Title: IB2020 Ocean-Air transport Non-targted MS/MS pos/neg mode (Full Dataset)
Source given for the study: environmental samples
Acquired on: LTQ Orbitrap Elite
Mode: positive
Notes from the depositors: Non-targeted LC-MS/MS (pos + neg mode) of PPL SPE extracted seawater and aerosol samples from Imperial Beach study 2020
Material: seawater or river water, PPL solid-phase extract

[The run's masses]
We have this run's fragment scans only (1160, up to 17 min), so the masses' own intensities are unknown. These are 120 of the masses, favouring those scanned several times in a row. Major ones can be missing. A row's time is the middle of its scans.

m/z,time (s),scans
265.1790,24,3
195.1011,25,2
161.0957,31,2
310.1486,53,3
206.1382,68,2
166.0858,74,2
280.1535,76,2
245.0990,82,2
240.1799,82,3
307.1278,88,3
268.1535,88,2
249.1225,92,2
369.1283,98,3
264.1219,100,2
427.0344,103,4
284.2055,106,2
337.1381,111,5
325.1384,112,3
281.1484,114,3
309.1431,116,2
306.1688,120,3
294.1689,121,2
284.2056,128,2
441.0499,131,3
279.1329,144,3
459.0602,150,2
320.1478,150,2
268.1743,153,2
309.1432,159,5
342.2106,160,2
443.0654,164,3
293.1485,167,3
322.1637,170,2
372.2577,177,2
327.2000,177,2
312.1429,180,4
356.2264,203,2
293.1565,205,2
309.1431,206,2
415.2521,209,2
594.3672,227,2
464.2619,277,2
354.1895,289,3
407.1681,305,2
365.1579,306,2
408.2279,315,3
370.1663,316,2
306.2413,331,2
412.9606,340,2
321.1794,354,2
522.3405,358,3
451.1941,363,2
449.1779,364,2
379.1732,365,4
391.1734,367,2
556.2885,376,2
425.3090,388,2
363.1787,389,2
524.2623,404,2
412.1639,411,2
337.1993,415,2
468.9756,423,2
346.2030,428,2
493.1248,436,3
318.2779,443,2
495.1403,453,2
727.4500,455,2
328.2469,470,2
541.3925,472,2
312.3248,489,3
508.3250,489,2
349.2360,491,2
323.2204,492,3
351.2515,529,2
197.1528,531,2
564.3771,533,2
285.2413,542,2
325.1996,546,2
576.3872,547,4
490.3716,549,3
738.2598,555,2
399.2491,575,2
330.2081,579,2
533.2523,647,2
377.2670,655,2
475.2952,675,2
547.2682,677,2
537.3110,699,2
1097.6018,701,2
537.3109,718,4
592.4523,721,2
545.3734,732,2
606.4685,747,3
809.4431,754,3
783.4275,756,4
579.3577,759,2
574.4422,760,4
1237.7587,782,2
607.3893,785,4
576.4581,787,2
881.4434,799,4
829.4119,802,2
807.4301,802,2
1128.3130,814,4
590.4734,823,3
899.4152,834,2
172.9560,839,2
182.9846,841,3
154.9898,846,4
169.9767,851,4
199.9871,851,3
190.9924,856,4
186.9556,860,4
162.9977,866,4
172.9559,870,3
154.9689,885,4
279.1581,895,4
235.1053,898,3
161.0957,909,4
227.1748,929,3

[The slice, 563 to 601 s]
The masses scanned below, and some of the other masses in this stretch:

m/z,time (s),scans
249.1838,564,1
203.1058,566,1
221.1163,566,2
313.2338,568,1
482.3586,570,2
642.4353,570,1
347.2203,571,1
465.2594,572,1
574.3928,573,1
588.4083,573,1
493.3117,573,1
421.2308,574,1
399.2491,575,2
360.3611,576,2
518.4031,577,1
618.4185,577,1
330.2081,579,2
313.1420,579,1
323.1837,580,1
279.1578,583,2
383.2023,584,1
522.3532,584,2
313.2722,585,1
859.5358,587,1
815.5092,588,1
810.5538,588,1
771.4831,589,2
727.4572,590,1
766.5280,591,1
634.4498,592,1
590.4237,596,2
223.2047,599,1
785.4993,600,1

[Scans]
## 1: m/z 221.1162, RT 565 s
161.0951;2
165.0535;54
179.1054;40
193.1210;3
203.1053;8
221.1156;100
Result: Composition C13H17O3+; not identified further.
Peak assignments: 221.1156 = C13H17O3+ (precursor); 203.1053 = C13H15O2+ loss of H2O; 193.1210 = C12H17O2+ loss of CO; 179.1054 = C11H15O2+ loss of C2H2O; 165.0535 = C9H9O3+ loss of C4H8

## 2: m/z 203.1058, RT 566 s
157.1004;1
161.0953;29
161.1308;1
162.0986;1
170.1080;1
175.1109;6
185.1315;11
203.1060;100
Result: Composition C13H15O2+; not identified further.
Peak assignments: 203.1060 = C13H15O2+ (precursor); 175.1109 = C12H15O+ loss of CO; 161.0953 = C11H13O+ loss of C2H2O; 157.1004 = C12H13+ loss of CH2O2

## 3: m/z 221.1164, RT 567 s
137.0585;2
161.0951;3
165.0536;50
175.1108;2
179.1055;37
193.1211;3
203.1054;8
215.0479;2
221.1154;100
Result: Composition C13H17O3+; not identified further.
Peak assignments: 221.1154 = C13H17O3+ (precursor); 203.1054 = C13H15O2+ loss of H2O; 193.1211 = C12H17O2+ loss of CO; 179.1055 = C11H15O2+ loss of C2H2O; 165.0536 = C9H9O3+ loss of C4H8; 161.0951 = C11H13O+ loss of C2H4O2

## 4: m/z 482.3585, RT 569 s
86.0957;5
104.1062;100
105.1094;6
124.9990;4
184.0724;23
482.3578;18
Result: Lipid LPC O-16:0 (C24H52NO6P, [M+H]+), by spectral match.
Peak assignments: 482.3578 = C24H53NO6P+ (precursor); 184.0724 = C5H15NO4P+; 124.9990 = C2H6O4P+; 104.1062 = C5H14NO+; 86.0957 = C5H12N+

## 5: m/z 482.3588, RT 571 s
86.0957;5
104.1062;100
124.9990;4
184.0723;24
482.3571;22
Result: Likely the lipid LPC O-16:0 (C24H52NO6P, [M+H]+).
Peak assignments: 482.3571 = C24H53NO6P+ (precursor); 184.0723 = C5H15NO4P+; 104.1062 = C5H14NO+; 86.0957 = C5H12N+

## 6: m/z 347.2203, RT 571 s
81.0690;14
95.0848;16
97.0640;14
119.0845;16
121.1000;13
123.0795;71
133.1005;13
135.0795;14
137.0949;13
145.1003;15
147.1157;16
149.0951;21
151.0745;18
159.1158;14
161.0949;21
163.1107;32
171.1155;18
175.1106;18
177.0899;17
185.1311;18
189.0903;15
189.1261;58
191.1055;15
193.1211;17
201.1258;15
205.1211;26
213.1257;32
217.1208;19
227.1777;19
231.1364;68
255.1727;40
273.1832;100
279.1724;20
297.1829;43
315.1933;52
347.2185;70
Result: Composition C21H31O4+; not identified further.
Peak assignments: 347.2185 = C21H31O4+ (precursor); 315.1933 = C20H27O3+ loss of CH4O; 297.1829 = C20H25O2+; 279.1724 = C20H23O+; 273.1832 = C18H25O2+ loss of C3H6O2; 255.1727 = C18H23O+ loss of C3H8O3; 231.1364 = C15H19O2+; 227.1777 = C17H23+; 217.1208 = C14H17O2+; 213.1257 = C15H17O+; 205.1211 = C13H17O2+; 201.1258 = C14H17O+; 193.1211 = C12H17O2+; 191.1055 = C12H15O2+; 189.1261 = C13H17O+; 189.0903 = C12H13O2+; 185.1311 = C14H17+; 177.0899 = C11H13O2+; 175.1106 = C12H15O+; 171.1155 = C13H15+; 163.1107 = C11H15O+; 161.0949 = C11H13O+; 159.1158 = C12H15+; 151.0745 = C9H11O2+; 149.0951 = C10H13O+; 147.1157 = C11H15+; 145.1003 = C11H13+; 137.0949 = C9H13O+; 135.0795 = C9H11O+; 133.1005 = C10H13+; 123.0795 = C8H11O+; 121.1000 = C9H13+; 119.0845 = C9H11+; 97.0640 = C6H9O+; 95.0848 = C7H11+; 81.0690 = C6H9+

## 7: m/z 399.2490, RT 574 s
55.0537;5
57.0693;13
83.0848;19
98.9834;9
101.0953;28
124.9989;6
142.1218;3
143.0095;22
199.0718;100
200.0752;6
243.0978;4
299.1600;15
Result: [M+H]+ of Tri(butoxyethyl)phosphate (C18H39O7P); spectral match. CCCCOCCOP(=O)(OCCOCCCC)OCCOCCCC.
Peak assignments: 299.1600 = C12H28O6P+; 243.0978 = C8H20O6P+; 199.0718 = C6H16O5P+; 143.0095 = C2H8O5P+; 124.9989 = C2H6O4P+; 101.0953 = C6H13O+; 98.9834 = H4O4P+; 83.0848 = C6H11+; 57.0693 = C4H9+

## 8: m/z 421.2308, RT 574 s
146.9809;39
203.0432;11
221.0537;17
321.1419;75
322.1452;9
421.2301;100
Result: Elutes with scan 7, and together they fit one molecule, C18H39O7P, as [M+H]+ there and [M+Na]+ here. The ion is then C18H39NaO7P+.
Peak assignments: 421.2301 = C18H39NaO7P+ (precursor); 321.1419 = C12H27NaO6P+; 221.0537 = C6H15NaO5P+; 203.0432 = C6H13NaO4P+; 146.9809 = C2H5NaO4P+
Structure candidates for C18H39O7P [M+Na]+, most likely first: 17% Tri(butoxyethyl)phosphate, CCCCOCCOP(=O)(OCCOCCCC)OCCOCCCC; 83% not listed

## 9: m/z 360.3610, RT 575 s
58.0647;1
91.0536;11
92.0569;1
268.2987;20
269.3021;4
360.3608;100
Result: [M]+ of C25H46N: Cetalkonium, CCCCCCCCCCCCCCCC[N+](C)(C)Cc1ccccc1, or an isomer much like it. Class: Benzene and substituted derivatives.
Peak assignments: 360.3608 = C25H46N+ (precursor); 268.2987 = C18H38N+ loss of C7H8; 91.0536 = C7H7+; 58.0647 = C3H8N+

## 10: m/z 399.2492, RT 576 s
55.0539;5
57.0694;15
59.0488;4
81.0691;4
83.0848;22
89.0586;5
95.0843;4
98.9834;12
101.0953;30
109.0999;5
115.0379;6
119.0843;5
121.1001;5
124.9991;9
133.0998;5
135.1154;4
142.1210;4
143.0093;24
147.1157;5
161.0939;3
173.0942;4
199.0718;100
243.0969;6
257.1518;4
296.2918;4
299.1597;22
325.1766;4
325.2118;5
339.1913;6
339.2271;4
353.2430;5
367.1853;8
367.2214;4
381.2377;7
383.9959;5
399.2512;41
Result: Level 3: C18H39O7P | [M+H]+ | Tri(butoxyethyl)phosphate or isomer | CCCCOCCOP(=O)(OCCOCCCC)OCCOCCCC.
Peak assignments: 399.2512 = C18H40O7P+ (precursor); 299.1597 = C12H28O6P+; 243.0969 = C8H20O6P+; 199.0718 = C6H16O5P+; 143.0093 = C2H8O5P+; 124.9991 = C2H6O4P+; 101.0953 = C6H13O+; 98.9834 = H4O4P+; 83.0848 = C6H11+; 59.0488 = C3H7O+; 57.0694 = C4H9+

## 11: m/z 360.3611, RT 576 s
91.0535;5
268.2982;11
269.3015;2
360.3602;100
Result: [M]+ of C25H46N: Cetalkonium, CCCCCCCCCCCCCCCC[N+](C)(C)Cc1ccccc1, or an isomer much like it.
Peak assignments: 360.3602 = C25H46N+ (precursor); 268.2982 = C18H38N+ loss of C7H8; 91.0535 = C7H7+

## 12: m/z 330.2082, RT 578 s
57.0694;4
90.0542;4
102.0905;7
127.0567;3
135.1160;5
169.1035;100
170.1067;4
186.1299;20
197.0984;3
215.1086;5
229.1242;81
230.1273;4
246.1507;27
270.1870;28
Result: Likely formula C17H31NO3S ([M+H]+, ion C17H32NO3S+).
Peak assignments: 270.1870 = C15H28NOS+ loss of C2H4O2; 246.1507 = C12H24NO2S+ loss of C5H8O; 229.1242 = C12H21O2S+; 215.1086 = C11H19O2S+; 186.1299 = C10H20NS+; 169.1035 = C10H17S+; 135.1160 = C10H15+; 102.0905 = C5H12NO+; 90.0542 = C3H8NO2+; 57.0694 = C4H9+

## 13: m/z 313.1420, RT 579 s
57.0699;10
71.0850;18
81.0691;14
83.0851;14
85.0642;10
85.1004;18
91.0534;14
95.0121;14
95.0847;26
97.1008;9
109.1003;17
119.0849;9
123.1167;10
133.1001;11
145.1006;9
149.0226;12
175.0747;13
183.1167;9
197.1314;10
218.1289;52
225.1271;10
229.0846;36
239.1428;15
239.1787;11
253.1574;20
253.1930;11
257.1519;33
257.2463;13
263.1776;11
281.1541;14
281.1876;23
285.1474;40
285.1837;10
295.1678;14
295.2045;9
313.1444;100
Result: Composition C19H21O4+; not identified further.
Peak assignments: 313.1444 = C19H21O4+ (precursor); 285.1474 = C18H21O3+ loss of CO; 257.1519 = C17H21O2+ loss of C2O2; 229.0846 = C14H13O3+ loss of C5H8O; 218.1289 = C14H18O2+•; 197.1314 = C15H17+; 175.0747 = C11H11O2+; 149.0226 = C8H5O3+; 145.1006 = C11H13+; 133.1001 = C10H13+; 123.1167 = C9H15+; 119.0849 = C9H11+; 109.1003 = C8H13+; 97.1008 = C7H13+; 95.0847 = C7H11+; 95.0121 = C5H3O2+; 91.0534 = C7H7+; 85.1004 = C6H13+; 85.0642 = C5H9O+; 83.0851 = C6H11+; 81.0691 = C6H9+; 71.0850 = C5H11+; 57.0699 = C4H9+

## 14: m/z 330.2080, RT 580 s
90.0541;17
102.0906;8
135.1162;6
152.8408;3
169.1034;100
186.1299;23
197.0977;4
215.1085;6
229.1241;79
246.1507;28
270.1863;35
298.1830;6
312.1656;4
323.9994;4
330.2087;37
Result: Likely formula C17H31NO3S ([M+H]+, ion C17H32NO3S+).
Peak assignments: 330.2087 = C17H32NO3S+ (precursor); 270.1863 = C15H28NOS+ loss of C2H4O2; 246.1507 = C12H24NO2S+ loss of C5H8O; 229.1241 = C12H21O2S+; 215.1085 = C11H19O2S+; 186.1299 = C10H20NS+; 169.1034 = C10H17S+; 135.1162 = C10H15+; 102.0906 = C5H12NO+; 90.0541 = C3H8NO2+

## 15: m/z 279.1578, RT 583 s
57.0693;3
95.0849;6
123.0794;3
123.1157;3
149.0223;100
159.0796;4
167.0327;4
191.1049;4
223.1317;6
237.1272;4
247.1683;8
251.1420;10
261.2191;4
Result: Likely formula C16H22O4 ([M+H]+, ion C16H23O4+). Class: Benzene and substituted derivatives.
Peak assignments: 223.1317 = C13H19O3+ loss of C3H4O; 191.1049 = C12H15O2+ loss of C4H8O2; 149.0223 = C8H5O3+; 95.0849 = C7H11+

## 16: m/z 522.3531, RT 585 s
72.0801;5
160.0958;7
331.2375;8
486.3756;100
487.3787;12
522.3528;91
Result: Tentative composition C27H53ClNO6+. A better scan would help confirm this.
Peak assignments: 522.3528 = C27H53ClNO6+ (precursor); 486.3756 = C27H52NO6+ loss of HCl; 331.2375 = C19H36ClO2+; 160.0958 = C7H14NO3+; 72.0801 = C4H10N+

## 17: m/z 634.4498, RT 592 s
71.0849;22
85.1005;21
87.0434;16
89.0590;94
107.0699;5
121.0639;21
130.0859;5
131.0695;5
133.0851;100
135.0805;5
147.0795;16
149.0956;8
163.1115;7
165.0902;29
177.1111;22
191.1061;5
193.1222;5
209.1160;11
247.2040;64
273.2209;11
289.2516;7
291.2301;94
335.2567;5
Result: Composition C33H64NO10+; not identified further.
Peak assignments: 335.2567 = C21H35O3+; 291.2301 = C19H31O2+; 289.2516 = C20H33O+; 247.2040 = C17H27O+; 209.1160 = C12H17O3+; 191.1061 = C12H15O2+; 177.1111 = C8H17O4+; 165.0902 = C10H13O2+; 163.1115 = C11H15O+; 149.0956 = C10H13O+; 147.0795 = C10H11O+; 135.0805 = C9H11O+; 133.0851 = C6H13O3+; 131.0695 = C6H11O3+; 121.0639 = C8H9O+; 107.0699 = C4H11O3+; 89.0590 = C4H9O2+; 87.0434 = C4H7O2+; 85.1005 = C6H13+; 71.0849 = C5H11+

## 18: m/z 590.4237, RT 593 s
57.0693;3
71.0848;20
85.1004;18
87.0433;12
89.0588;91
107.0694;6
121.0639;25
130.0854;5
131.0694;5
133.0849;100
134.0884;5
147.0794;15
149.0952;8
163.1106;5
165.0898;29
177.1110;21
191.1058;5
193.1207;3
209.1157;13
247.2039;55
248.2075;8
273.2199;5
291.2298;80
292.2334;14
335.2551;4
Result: Composition C31H60NO9+; not identified further.
Peak assignments: 291.2298 = C19H31O2+; 273.2199 = C19H29O+; 247.2039 = C17H27O+; 209.1157 = C12H17O3+; 191.1058 = C12H15O2+; 165.0898 = C10H13O2+; 163.1106 = C11H15O+; 149.0952 = C10H13O+; 147.0794 = C10H11O+; 131.0694 = C6H11O3+; 121.0639 = C8H9O+; 107.0694 = C4H11O3+; 87.0433 = C4H7O2+; 85.1004 = C6H13+; 71.0848 = C5H11+

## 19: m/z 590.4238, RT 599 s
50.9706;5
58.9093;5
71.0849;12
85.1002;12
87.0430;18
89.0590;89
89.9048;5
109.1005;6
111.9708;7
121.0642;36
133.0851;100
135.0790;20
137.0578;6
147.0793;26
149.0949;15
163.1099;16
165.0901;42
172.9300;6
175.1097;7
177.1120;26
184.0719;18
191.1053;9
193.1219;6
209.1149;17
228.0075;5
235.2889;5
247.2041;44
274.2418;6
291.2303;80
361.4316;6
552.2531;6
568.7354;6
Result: Tentatively CCCCCCCCCc1ccc(OCCOCCOCCOCCOCCOCCOCCOCCO)cc1 or a related isomer (C31H56O9, [M+NH4]+). Class: Phenol ethers.
Peak assignments: 291.2303 = C19H31O2+; 247.2041 = C17H27O+; 209.1149 = C12H17O3+; 193.1219 = C12H17O2+; 191.1053 = C12H15O2+; 175.1097 = C12H15O+; 165.0901 = C10H13O2+; 163.1099 = C11H15O+; 149.0949 = C10H13O+; 147.0793 = C10H11O+; 137.0578 = C8H9O2+; 135.0790 = C9H11O+; 121.0642 = C8H9O+; 109.1005 = C8H13+; 87.0430 = C4H7O2+; 85.1002 = C6H13+; 71.0849 = C5H11+
Structure candidates for C31H56O9 [M+NH4]+, most likely first: 30% CCCCCCCCCc1ccc(OCCOCCOCCOCCOCCOCCOCCOCCO)cc1; 20% CCCCCCC(C)(C)c1ccc(OCCOCCOCCOCCOCCOCCOCCOCCO)cc1; 50% not listed

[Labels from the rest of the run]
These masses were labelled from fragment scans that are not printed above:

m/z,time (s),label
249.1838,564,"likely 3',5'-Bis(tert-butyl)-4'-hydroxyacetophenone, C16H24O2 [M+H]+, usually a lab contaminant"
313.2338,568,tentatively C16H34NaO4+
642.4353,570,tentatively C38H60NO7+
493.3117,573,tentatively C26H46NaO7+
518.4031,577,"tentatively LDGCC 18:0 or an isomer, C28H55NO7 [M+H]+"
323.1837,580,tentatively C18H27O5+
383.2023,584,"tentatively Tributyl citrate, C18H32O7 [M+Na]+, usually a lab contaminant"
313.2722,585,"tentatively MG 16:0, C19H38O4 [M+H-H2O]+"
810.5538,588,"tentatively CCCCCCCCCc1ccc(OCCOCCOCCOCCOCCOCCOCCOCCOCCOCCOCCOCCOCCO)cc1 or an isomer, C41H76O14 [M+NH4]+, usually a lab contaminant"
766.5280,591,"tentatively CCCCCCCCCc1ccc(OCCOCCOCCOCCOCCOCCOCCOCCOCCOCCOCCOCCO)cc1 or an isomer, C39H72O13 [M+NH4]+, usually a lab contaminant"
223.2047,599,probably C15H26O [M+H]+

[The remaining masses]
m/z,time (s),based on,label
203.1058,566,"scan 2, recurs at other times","C13H15O2+ (perhaps background, or a peak's tail)"
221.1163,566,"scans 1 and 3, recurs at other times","C13H17O3+ (perhaps background, or a peak's tail)"
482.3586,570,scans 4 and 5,"putatively LPC O-16:0, C24H52NO6P [M+H]+"
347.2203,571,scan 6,C21H31O4+
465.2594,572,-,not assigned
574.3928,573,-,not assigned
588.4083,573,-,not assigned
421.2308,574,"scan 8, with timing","probably [M+Na]+ of the molecule that gives 399.2491 (putatively Tri(butoxyethyl)phosphate), usually a lab contaminant"
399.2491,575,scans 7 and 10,"putatively Tri(butoxyethyl)phosphate, C18H39O7P [M+H]+, usually a lab contaminant"
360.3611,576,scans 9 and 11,"Cetalkonium or an isomer, C25H46N [M]+, usually a lab contaminant"
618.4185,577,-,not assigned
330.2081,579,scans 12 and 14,probably C17H31NO3S [M+H]+
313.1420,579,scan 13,C19H21O4+
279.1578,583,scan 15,probably C16H22O4 [M+H]+
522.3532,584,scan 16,tentatively C27H53ClNO6+
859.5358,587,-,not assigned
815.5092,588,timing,"probably [M+Na]+ of the molecule that gives 810.5538 (C41H76O14), usually a lab contaminant"
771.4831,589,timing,"probably [M+Na]+ of the molecule that gives 766.5280 (C39H72O13), usually a lab contaminant"
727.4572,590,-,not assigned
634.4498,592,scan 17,C33H64NO10+
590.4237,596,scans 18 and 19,"tentatively CCCCCCCCCc1ccc(OCCOCCOCCOCCOCCOCCOCCOCCO)cc1 or an isomer, C31H56O9 [M+NH4]+, usually a lab contaminant"
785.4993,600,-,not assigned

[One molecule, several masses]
- At 575 s, 2 masses probably come from one molecule, putatively Tri(butoxyethyl)phosphate (C18H39O7P), usually a lab contaminant: 399.2491 [M+H]+ and 421.2308 [M+Na]+.
- At 588 s, 2 masses probably come from one molecule, tentatively CCCCCCCCCc1ccc(OCCOCCOCCOCCOCCOCCOCCOCCOCCOCCOCCOCCOCCO)cc1 or an isomer (C41H76O14), usually a lab contaminant: 810.5538 [M+NH4]+ and 815.5092 [M+Na]+.
- At 591 s, 2 masses probably come from one molecule, tentatively CCCCCCCCCc1ccc(OCCOCCOCCOCCOCCOCCOCCOCCOCCOCCOCCOCCO)cc1 or an isomer (C39H72O13), usually a lab contaminant: 766.5280 [M+NH4]+ and 771.4831 [M+Na]+.